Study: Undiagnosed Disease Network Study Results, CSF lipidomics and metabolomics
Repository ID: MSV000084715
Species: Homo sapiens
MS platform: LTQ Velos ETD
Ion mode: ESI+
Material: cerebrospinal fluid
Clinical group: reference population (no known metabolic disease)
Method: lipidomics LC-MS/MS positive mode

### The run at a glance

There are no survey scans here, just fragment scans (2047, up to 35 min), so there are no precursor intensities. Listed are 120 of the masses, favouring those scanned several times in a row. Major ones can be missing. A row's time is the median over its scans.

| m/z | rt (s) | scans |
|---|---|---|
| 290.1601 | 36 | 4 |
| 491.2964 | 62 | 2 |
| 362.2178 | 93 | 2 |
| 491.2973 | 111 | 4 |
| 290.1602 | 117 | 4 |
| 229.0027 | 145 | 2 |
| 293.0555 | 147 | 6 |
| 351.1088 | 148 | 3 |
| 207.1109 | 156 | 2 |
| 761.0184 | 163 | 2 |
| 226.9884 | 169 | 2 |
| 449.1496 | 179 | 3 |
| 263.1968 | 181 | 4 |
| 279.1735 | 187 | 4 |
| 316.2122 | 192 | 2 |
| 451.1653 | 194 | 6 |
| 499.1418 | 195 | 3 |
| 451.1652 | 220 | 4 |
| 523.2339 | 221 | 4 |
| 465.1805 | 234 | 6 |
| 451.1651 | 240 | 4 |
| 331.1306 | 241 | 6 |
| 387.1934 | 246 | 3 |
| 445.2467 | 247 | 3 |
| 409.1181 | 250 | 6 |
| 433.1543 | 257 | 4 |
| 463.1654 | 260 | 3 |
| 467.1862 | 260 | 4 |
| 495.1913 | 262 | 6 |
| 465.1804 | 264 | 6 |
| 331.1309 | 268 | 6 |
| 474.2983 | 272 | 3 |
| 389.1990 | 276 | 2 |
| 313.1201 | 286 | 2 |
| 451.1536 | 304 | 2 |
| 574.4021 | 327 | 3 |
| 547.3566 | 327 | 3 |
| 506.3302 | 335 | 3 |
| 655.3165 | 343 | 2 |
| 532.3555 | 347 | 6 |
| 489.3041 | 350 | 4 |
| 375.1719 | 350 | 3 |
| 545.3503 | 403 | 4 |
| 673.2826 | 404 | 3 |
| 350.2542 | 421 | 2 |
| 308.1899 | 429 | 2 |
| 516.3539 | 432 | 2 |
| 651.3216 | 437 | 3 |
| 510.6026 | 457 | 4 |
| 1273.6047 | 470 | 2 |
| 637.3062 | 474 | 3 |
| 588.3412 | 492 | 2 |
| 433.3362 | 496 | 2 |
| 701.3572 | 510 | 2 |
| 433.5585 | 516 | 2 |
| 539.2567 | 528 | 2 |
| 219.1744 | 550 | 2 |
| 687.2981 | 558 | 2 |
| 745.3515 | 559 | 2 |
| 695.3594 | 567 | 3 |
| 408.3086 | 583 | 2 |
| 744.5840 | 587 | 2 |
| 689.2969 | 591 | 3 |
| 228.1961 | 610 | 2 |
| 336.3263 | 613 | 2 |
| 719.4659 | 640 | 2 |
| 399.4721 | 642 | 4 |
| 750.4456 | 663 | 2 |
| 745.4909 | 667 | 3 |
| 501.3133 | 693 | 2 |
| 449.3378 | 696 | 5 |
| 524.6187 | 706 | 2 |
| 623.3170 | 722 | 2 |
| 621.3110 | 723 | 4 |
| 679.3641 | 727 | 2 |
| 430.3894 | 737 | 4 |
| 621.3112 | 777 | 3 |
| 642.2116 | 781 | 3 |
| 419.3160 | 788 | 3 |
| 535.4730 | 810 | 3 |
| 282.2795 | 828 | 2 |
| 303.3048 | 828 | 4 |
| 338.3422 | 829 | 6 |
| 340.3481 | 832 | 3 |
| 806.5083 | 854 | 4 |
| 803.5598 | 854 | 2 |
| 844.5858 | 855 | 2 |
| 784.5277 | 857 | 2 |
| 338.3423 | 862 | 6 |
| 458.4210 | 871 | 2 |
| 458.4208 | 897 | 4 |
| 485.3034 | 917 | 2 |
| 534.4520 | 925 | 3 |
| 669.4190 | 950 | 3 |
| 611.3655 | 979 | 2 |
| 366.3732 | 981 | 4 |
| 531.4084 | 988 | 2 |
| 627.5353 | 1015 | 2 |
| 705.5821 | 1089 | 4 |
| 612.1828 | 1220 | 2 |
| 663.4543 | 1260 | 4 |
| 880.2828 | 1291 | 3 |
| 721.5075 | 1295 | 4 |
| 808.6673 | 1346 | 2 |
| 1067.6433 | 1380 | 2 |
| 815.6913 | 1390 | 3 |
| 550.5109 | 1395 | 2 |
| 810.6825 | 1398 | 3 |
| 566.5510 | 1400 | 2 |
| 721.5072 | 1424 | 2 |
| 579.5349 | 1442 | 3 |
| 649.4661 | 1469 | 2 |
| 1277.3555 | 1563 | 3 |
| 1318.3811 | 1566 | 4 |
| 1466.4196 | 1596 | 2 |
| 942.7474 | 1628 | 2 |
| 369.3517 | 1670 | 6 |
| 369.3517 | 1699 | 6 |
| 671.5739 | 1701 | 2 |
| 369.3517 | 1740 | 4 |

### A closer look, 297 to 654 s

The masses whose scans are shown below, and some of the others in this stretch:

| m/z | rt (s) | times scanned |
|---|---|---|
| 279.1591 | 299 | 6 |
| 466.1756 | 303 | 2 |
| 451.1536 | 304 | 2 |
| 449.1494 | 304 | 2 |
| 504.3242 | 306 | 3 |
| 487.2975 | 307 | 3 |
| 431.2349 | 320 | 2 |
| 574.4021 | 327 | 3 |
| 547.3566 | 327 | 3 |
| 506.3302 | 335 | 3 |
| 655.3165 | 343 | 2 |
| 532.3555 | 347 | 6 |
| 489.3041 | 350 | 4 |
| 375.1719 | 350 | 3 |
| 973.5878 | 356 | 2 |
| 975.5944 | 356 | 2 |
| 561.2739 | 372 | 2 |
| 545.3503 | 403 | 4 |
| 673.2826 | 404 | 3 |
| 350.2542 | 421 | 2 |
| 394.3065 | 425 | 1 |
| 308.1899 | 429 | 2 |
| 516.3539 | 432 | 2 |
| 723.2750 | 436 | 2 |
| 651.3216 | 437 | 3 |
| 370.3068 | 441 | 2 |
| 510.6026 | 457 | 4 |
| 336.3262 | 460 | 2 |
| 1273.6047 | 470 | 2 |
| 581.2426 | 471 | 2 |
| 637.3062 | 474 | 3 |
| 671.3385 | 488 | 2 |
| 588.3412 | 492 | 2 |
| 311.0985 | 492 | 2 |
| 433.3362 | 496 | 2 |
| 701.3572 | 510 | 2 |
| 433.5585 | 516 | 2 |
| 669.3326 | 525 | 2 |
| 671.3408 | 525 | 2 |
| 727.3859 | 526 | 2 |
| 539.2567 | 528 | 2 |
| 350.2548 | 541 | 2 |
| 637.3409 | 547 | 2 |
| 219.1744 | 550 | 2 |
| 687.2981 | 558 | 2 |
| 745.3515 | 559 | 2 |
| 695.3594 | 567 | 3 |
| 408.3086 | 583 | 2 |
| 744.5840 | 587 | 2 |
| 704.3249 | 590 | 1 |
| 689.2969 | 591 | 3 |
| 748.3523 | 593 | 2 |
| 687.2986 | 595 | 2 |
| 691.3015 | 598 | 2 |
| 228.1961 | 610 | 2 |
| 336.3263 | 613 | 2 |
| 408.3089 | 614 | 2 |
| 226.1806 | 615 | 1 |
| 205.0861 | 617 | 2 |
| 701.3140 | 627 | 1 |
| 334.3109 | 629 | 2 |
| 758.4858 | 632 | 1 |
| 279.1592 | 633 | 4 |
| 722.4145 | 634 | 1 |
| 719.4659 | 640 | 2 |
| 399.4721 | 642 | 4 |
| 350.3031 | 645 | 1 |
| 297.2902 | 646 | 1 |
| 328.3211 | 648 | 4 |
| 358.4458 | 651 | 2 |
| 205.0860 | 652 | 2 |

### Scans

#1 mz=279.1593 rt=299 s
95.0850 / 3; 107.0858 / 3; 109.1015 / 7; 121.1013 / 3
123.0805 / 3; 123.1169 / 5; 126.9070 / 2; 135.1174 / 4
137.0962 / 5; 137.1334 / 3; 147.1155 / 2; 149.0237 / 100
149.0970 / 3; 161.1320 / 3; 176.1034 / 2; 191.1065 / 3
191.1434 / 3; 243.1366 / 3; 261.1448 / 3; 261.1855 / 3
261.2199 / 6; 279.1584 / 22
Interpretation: C16H23O4+; most likely C16H22O4 as [M+H]+. No structure assigned. Estimated probability 0.95. Likely class: Benzene and substituted derivatives.
Peaks: 109.1015: C8H13+ | 123.1169: C9H15+ | 137.0962: C9H13O+ | 149.0237: C8H5O3+ | 279.1584: C16H23O4+ precursor

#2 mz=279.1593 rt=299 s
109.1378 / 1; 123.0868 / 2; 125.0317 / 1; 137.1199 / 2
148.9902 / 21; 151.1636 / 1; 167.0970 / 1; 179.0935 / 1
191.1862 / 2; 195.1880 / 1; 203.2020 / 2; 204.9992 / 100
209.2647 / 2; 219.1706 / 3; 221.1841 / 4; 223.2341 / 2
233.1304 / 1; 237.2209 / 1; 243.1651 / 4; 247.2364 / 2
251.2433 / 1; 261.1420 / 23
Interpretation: Composition C16H23O4+; not identified further. A better scan would help confirm this. Some main peaks are unassigned, so the spectrum may be mixed.

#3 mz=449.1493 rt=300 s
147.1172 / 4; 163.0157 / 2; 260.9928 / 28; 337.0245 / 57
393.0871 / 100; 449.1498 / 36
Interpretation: Ranked ion formulas (unconfirmed): C19H31O8P2+, score 0.43; C24H27NaO5P+, score 0.11. Losses from the precursor: C4H8 to 393.0871.

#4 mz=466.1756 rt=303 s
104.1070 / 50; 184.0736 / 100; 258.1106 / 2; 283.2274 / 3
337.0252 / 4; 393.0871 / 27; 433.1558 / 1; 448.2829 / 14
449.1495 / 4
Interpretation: Ranked ion formulas (unconfirmed): C19H34NO8P2+, score 0.13. By mass alone: 104.1070 C5H14NO+. Often a marker: 104.1070 (choline); isomers are possible.

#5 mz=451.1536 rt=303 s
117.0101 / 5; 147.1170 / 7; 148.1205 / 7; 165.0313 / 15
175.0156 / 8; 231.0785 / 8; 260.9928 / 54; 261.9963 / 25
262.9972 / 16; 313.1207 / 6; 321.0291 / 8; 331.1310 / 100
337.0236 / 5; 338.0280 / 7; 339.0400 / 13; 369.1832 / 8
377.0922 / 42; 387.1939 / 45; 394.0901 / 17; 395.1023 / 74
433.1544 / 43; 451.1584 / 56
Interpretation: Ranked ion formulas (unconfirmed): C23H24N4O4P+, score 0.11. By mass alone: 147.1170 C11H15+.

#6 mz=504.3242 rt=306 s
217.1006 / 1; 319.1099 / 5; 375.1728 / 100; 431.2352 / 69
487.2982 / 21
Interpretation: Tentative composition C29H47NO4P+. Estimated probability 0.59.
Structure candidates for C29H43O4P [M+NH4]+, most likely first: CC(C)(C)c1cc2c(c(C(C)(C)C)c1)OP(=O)(O)Oc1c(cc(C(C)(C)C)cc1C(C)(C)C)C2 (47%) | something else (53%)
Peaks: 319.1099: C17H20O4P+ | 375.1728: C21H28O4P+ | 431.2352: C25H36O4P+ loss of C4H11N | 487.2982: C29H44O4P+ loss of NH3

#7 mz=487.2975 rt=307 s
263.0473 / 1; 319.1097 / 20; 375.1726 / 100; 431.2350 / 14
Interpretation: Tentatively CC(C)(C)c1cc2c(c(C(C)(C)C)c1)OP(=O)(O)Oc1c(cc(C(C)(C)C)cc1C(C)(C)C)C2 (C29H43O4P, [M+H]+). Estimated probability 0.54. Likely class: Organic phosphoric acids and derivatives.
Structure candidates for C29H43O4P [M+H]+, most likely first: CC(C)(C)c1cc2c(c(C(C)(C)C)c1)OP(=O)(O)Oc1c(cc(C(C)(C)C)cc1C(C)(C)C)C2 (54%) | CC(C)(C)c1ccc2c(C(C)(C)C)c1Cc1c(C(C)(C)C)ccc(c1C(C)(C)C)OP(=O)(O)O2 (4%) | COP1(=O)Oc2c(cc(C(C)(C)C)cc2C(C)(C)C)-c2cc(C(C)(C)C)cc(C(C)(C)C)c2O1 (4%) | CC(C)(C)c1cc2c(c(C(C)(C)C)c1)Cc1c(cc(C(C)(C)C)cc1C(C)(C)C)OP(=O)(O)O2 (4%) | something else (34%)
Peaks: 319.1097: C17H20O4P+ | 375.1726: C21H28O4P+ | 431.2350: C25H36O4P+ loss of C4H8

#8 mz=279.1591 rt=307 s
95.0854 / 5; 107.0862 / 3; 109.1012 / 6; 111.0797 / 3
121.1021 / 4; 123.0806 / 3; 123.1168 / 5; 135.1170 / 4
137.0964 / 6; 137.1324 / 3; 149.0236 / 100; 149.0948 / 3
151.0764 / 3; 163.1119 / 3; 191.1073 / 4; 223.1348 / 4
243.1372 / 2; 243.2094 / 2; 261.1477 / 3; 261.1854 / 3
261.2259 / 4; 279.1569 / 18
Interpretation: C16H23O4+; most likely C16H22O4 as [M+H]+. No structure assigned. Estimated probability 0.94.
Peaks: 95.0854: C7H11+ | 109.1012: C8H13+ | 123.1168: C9H15+ | 135.1170: C10H15+ | 137.0964: C9H13O+ | 149.0236: C8H5O3+ | 279.1569: C16H23O4+ precursor

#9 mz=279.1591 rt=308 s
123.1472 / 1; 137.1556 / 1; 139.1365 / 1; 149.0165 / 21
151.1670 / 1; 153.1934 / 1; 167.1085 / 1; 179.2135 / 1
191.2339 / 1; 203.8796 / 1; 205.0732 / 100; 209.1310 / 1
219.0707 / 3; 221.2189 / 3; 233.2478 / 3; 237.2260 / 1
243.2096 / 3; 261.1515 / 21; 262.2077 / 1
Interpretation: Composition C16H23O4+; not identified further. A better scan would help confirm this. Some main peaks are unassigned, so the spectrum may be mixed.

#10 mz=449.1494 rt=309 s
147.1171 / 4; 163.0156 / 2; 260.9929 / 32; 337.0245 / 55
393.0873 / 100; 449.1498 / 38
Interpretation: Ranked ion formulas (unconfirmed): C19H31O8P2+, score 0.41; C24H27NaO5P+, score 0.10. Losses from the precursor: C4H8 to 393.0873.

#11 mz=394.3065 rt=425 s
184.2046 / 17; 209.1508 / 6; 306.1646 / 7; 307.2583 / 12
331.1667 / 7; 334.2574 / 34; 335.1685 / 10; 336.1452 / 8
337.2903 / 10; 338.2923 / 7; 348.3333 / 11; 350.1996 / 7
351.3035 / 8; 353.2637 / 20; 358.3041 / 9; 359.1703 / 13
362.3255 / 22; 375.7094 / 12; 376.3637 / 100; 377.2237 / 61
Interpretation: Composition C22H40N3O3+; not identified further. A better scan would help confirm this.

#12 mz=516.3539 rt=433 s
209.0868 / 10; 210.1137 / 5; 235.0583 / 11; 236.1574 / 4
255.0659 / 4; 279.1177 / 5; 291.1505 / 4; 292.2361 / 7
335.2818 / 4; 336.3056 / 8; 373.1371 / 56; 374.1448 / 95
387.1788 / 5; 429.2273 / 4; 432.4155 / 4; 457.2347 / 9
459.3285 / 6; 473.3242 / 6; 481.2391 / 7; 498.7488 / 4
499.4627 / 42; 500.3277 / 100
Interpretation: Composition C27H50NO8+; not identified further. A better scan would help confirm this. Some main peaks are unassigned, so the spectrum may be mixed.

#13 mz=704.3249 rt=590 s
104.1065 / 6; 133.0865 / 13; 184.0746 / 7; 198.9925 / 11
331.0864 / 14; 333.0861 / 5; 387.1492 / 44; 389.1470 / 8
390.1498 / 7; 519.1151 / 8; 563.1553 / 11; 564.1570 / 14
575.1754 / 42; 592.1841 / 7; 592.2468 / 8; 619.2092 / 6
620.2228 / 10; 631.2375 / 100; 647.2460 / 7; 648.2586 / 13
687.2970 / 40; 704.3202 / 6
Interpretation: Losses from the precursor: NH3 to 687.2970. By mass alone: 133.0865 C6H13O3+, 104.1065 C5H14NO+.

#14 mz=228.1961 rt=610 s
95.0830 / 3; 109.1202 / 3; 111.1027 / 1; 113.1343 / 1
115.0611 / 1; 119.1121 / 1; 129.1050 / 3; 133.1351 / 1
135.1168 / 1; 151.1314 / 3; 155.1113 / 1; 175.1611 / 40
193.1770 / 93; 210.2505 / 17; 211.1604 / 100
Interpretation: Tentative composition C13H26NO2+. Some main peaks are unassigned, so the spectrum may be mixed.

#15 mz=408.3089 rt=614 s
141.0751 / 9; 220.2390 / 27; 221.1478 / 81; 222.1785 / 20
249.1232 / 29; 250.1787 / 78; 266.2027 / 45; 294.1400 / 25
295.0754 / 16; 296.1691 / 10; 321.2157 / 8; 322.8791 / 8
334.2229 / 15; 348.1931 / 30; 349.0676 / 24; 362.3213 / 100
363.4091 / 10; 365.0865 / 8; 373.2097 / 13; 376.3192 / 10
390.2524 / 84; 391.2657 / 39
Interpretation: Tentative composition C22H43NNaO4+. A better scan would help confirm this. Some main peaks are unassigned, so the spectrum may be mixed.

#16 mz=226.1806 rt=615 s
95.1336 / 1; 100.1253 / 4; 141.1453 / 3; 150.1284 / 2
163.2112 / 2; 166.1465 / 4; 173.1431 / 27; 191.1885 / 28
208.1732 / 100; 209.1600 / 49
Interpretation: Composition C13H24NO2+; not identified further. A better scan would help confirm this. Some main peaks are unassigned, so the spectrum may be mixed.

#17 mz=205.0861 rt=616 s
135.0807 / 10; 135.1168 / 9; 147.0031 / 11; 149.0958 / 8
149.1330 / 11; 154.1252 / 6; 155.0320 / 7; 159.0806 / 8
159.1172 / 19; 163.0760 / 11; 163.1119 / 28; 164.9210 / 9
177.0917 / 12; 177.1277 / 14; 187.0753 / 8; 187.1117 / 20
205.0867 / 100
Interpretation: Tentative composition C12H13O3+. A better scan would help confirm this.

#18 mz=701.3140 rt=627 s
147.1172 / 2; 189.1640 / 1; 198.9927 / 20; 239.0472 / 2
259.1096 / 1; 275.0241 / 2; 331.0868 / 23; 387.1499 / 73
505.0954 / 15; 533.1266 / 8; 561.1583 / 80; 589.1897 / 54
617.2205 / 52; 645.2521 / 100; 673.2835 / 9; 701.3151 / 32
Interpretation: Ranked ion formulas (unconfirmed): C35H50NaO13+, score 0.51. If right, neutral C35H50O13, [M+Na]+. Under C35H50NaO13+: peaks explained: 673.2835 C33H46NaO13+, 645.2521 C31H42NaO13+, 617.2205 C29H38NaO13+, 589.1897 C27H34NaO13+, 561.1583 C25H30NaO13+, 533.1266 C23H26NaO13+, 505.0954 C21H22NaO13+, 387.1499 C14H27O12+, 331.0868 C10H19O12+. Losses from the precursor: C4H8 to 645.2521.

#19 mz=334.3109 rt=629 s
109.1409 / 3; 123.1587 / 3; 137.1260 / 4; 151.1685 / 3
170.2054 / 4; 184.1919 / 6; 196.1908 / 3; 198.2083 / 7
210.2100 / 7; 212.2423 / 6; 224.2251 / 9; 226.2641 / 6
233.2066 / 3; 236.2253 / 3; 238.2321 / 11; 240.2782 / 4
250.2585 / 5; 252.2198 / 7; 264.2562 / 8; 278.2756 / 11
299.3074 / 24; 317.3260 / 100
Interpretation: Tentative composition C22H40NO+. A better scan would help confirm this. Some main peaks are unassigned, so the spectrum may be mixed.

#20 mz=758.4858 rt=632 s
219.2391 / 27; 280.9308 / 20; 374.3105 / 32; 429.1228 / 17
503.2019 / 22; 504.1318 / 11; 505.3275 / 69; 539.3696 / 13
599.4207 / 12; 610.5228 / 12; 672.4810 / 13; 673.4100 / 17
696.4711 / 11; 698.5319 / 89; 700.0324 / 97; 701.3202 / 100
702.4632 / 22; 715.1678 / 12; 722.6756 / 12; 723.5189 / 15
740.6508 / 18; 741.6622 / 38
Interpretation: Tentative composition C44H64N5O6+. This ion alone may not settle the call.

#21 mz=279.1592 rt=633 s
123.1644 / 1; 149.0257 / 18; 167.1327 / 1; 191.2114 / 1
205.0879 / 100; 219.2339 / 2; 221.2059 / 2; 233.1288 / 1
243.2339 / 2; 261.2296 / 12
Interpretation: Tentative composition C16H23O4+.

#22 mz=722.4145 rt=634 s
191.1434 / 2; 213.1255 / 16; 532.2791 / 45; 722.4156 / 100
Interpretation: Tentatively Antioxidant TH-1790, Cc1cc(C(C)(C)C)c(O)c(C)c1Cn1c(=O)n(Cc2c(C)cc(C(C)(C)C)c(O)c2C)c(=O)n(Cc2c(C)cc(C(C)(C)C)c(O)c2C)c1=O (C42H57N3O6, [M+Na]+). Estimated probability 0.57. Likely class: Benzene and substituted derivatives.
Structure candidates for C42H57N3O6 [M+Na]+, most likely first: Antioxidant TH-1790, Cc1cc(C(C)(C)C)c(O)c(C)c1Cn1c(=O)n(Cc2c(C)cc(C(C)(C)C)c(O)c2C)c(=O)n(Cc2c(C)cc(C(C)(C)C)c(O)c2C)c1=O (57%) | CCc1cc(Cn2c(=O)n(Cc3cc(CC)c(O)c(C(C)(C)C)c3)c(=O)n(Cc3cc(CC)c(O)c(C(C)(C)C)c3)c2=O)cc(C(C)(C)C)c1O (4%) | CC(C)c1cc(Cn2c(=O)n(Cc3cc(C(C)C)c(O)c(C(C)C)c3)c(=O)n(Cc3cc(C(C)C)c(O)c(C(C)C)c3)c2=O)cc(C(C)C)c1O (4%) | something else (35%)
Peaks: 191.1434: C13H19O+ | 213.1255: C13H18NaO+ | 532.2791: C29H39N3NaO5+ | 722.4156: C42H57N3NaO6+ precursor

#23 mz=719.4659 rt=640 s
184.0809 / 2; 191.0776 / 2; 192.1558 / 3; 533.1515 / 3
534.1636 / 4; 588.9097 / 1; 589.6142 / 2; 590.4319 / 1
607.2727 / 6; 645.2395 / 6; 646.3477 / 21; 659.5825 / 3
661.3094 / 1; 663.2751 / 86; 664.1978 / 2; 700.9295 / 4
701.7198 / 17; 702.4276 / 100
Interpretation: Tentative composition C42H61N4O6+. The selected precursor is its M+2 isotope peak.

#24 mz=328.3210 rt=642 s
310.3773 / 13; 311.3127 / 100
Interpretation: Composition C20H42NO2+; not identified further. Some main peaks are unassigned, so the spectrum may be mixed.

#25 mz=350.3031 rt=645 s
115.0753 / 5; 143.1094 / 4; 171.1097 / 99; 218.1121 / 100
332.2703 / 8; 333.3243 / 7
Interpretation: Composition C20H41NNaO2+; not identified further. This ion alone may not settle the call.

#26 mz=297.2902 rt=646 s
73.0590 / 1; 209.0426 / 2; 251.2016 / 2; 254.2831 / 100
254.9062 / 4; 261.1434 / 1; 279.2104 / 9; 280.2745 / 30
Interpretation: Tentative composition C18H37N2O+.

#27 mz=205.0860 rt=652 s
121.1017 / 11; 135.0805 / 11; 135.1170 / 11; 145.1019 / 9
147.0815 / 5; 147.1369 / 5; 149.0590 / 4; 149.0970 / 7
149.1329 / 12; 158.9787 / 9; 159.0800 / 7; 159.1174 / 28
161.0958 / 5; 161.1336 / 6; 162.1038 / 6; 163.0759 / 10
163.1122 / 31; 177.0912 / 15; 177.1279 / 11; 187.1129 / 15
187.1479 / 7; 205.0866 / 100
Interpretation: Tentative composition C12H13O3+. A better scan would help confirm this.

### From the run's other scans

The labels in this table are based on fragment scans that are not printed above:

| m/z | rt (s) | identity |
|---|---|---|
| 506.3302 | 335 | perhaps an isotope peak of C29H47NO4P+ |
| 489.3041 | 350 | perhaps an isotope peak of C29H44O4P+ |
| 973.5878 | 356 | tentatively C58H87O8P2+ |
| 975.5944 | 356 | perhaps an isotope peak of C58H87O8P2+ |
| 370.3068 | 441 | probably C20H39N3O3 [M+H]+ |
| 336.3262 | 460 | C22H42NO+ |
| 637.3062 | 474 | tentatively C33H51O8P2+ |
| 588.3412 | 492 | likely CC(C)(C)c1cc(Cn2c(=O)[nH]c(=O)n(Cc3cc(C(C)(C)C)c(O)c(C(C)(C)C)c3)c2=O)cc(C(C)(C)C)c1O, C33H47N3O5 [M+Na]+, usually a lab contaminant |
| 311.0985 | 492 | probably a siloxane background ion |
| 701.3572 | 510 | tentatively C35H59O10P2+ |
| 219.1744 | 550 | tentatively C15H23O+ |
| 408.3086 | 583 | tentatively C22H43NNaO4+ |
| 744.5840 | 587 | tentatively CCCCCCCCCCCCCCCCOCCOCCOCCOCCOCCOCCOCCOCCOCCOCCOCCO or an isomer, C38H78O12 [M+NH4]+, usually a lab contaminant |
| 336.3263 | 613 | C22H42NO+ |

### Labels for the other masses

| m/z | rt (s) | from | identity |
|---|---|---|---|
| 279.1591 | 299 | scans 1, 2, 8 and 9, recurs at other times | probably C16H22O4 [M+H]+ (perhaps background, or a peak's tail) |
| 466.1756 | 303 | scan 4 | unknown |
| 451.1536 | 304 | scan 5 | unknown |
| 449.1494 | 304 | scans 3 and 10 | unknown |
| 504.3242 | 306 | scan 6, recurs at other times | tentatively C29H47NO4P+ (perhaps background, or a peak's tail) |
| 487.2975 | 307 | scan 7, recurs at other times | tentatively CC(C)(C)c1cc2c(c(C(C)(C)C)c1)OP(=O)(O)Oc1c(cc(C(C)(C)C)cc1C(C)(C)C)C2, C29H43O4P [M+H]+, usually a lab contaminant (perhaps background, or a peak's tail) |
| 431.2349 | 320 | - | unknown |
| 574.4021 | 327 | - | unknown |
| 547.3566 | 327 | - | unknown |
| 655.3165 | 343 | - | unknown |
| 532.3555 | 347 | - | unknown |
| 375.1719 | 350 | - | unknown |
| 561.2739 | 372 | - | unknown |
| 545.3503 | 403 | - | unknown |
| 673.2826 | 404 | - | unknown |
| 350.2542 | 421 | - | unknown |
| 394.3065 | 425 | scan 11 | probably C22H40N3O3+ |
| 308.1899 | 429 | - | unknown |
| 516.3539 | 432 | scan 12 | probably C27H50NO8+ (the spectrum may be mixed) |
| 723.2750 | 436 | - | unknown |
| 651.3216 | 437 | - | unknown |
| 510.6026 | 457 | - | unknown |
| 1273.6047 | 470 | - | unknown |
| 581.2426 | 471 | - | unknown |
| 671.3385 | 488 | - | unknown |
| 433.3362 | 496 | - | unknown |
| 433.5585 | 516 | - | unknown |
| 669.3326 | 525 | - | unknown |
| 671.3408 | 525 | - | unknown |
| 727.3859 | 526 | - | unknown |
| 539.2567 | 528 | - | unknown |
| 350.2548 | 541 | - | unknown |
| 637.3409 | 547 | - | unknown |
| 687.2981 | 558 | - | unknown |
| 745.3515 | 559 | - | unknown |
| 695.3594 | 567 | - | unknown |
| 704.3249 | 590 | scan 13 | unknown |
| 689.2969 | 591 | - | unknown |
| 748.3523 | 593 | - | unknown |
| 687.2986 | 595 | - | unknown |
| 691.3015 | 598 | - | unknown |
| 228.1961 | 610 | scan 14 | tentatively C13H26NO2+ (the spectrum may be mixed) |
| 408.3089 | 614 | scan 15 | tentatively C22H43NNaO4+ (the spectrum may be mixed) |
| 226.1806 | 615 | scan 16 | probably C13H24NO2+ (the spectrum may be mixed) |
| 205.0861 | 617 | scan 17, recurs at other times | tentatively C12H13O3+ (perhaps background, or a peak's tail) |
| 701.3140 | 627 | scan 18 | unknown |
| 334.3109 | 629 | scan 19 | tentatively C22H40NO+ (the spectrum may be mixed) |
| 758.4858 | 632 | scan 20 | tentatively C44H64N5O6+ |
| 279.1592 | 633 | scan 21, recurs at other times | tentatively C16H23O4+ (perhaps background, or a peak's tail) |
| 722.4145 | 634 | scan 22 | tentatively Antioxidant TH-1790, C42H57N3O6 [M+Na]+, usually a lab contaminant |
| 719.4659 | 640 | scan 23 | perhaps an isotope peak of C42H61N4O6+ |
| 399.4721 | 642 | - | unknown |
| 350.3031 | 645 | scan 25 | probably C20H41NNaO2+ |
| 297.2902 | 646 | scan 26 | tentatively C18H37N2O+ |
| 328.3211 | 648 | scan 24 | probably C20H42NO2+ (the spectrum may be mixed) |
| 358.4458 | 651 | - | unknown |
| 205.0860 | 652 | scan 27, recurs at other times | tentatively C12H13O3+ (perhaps background, or a peak's tail) |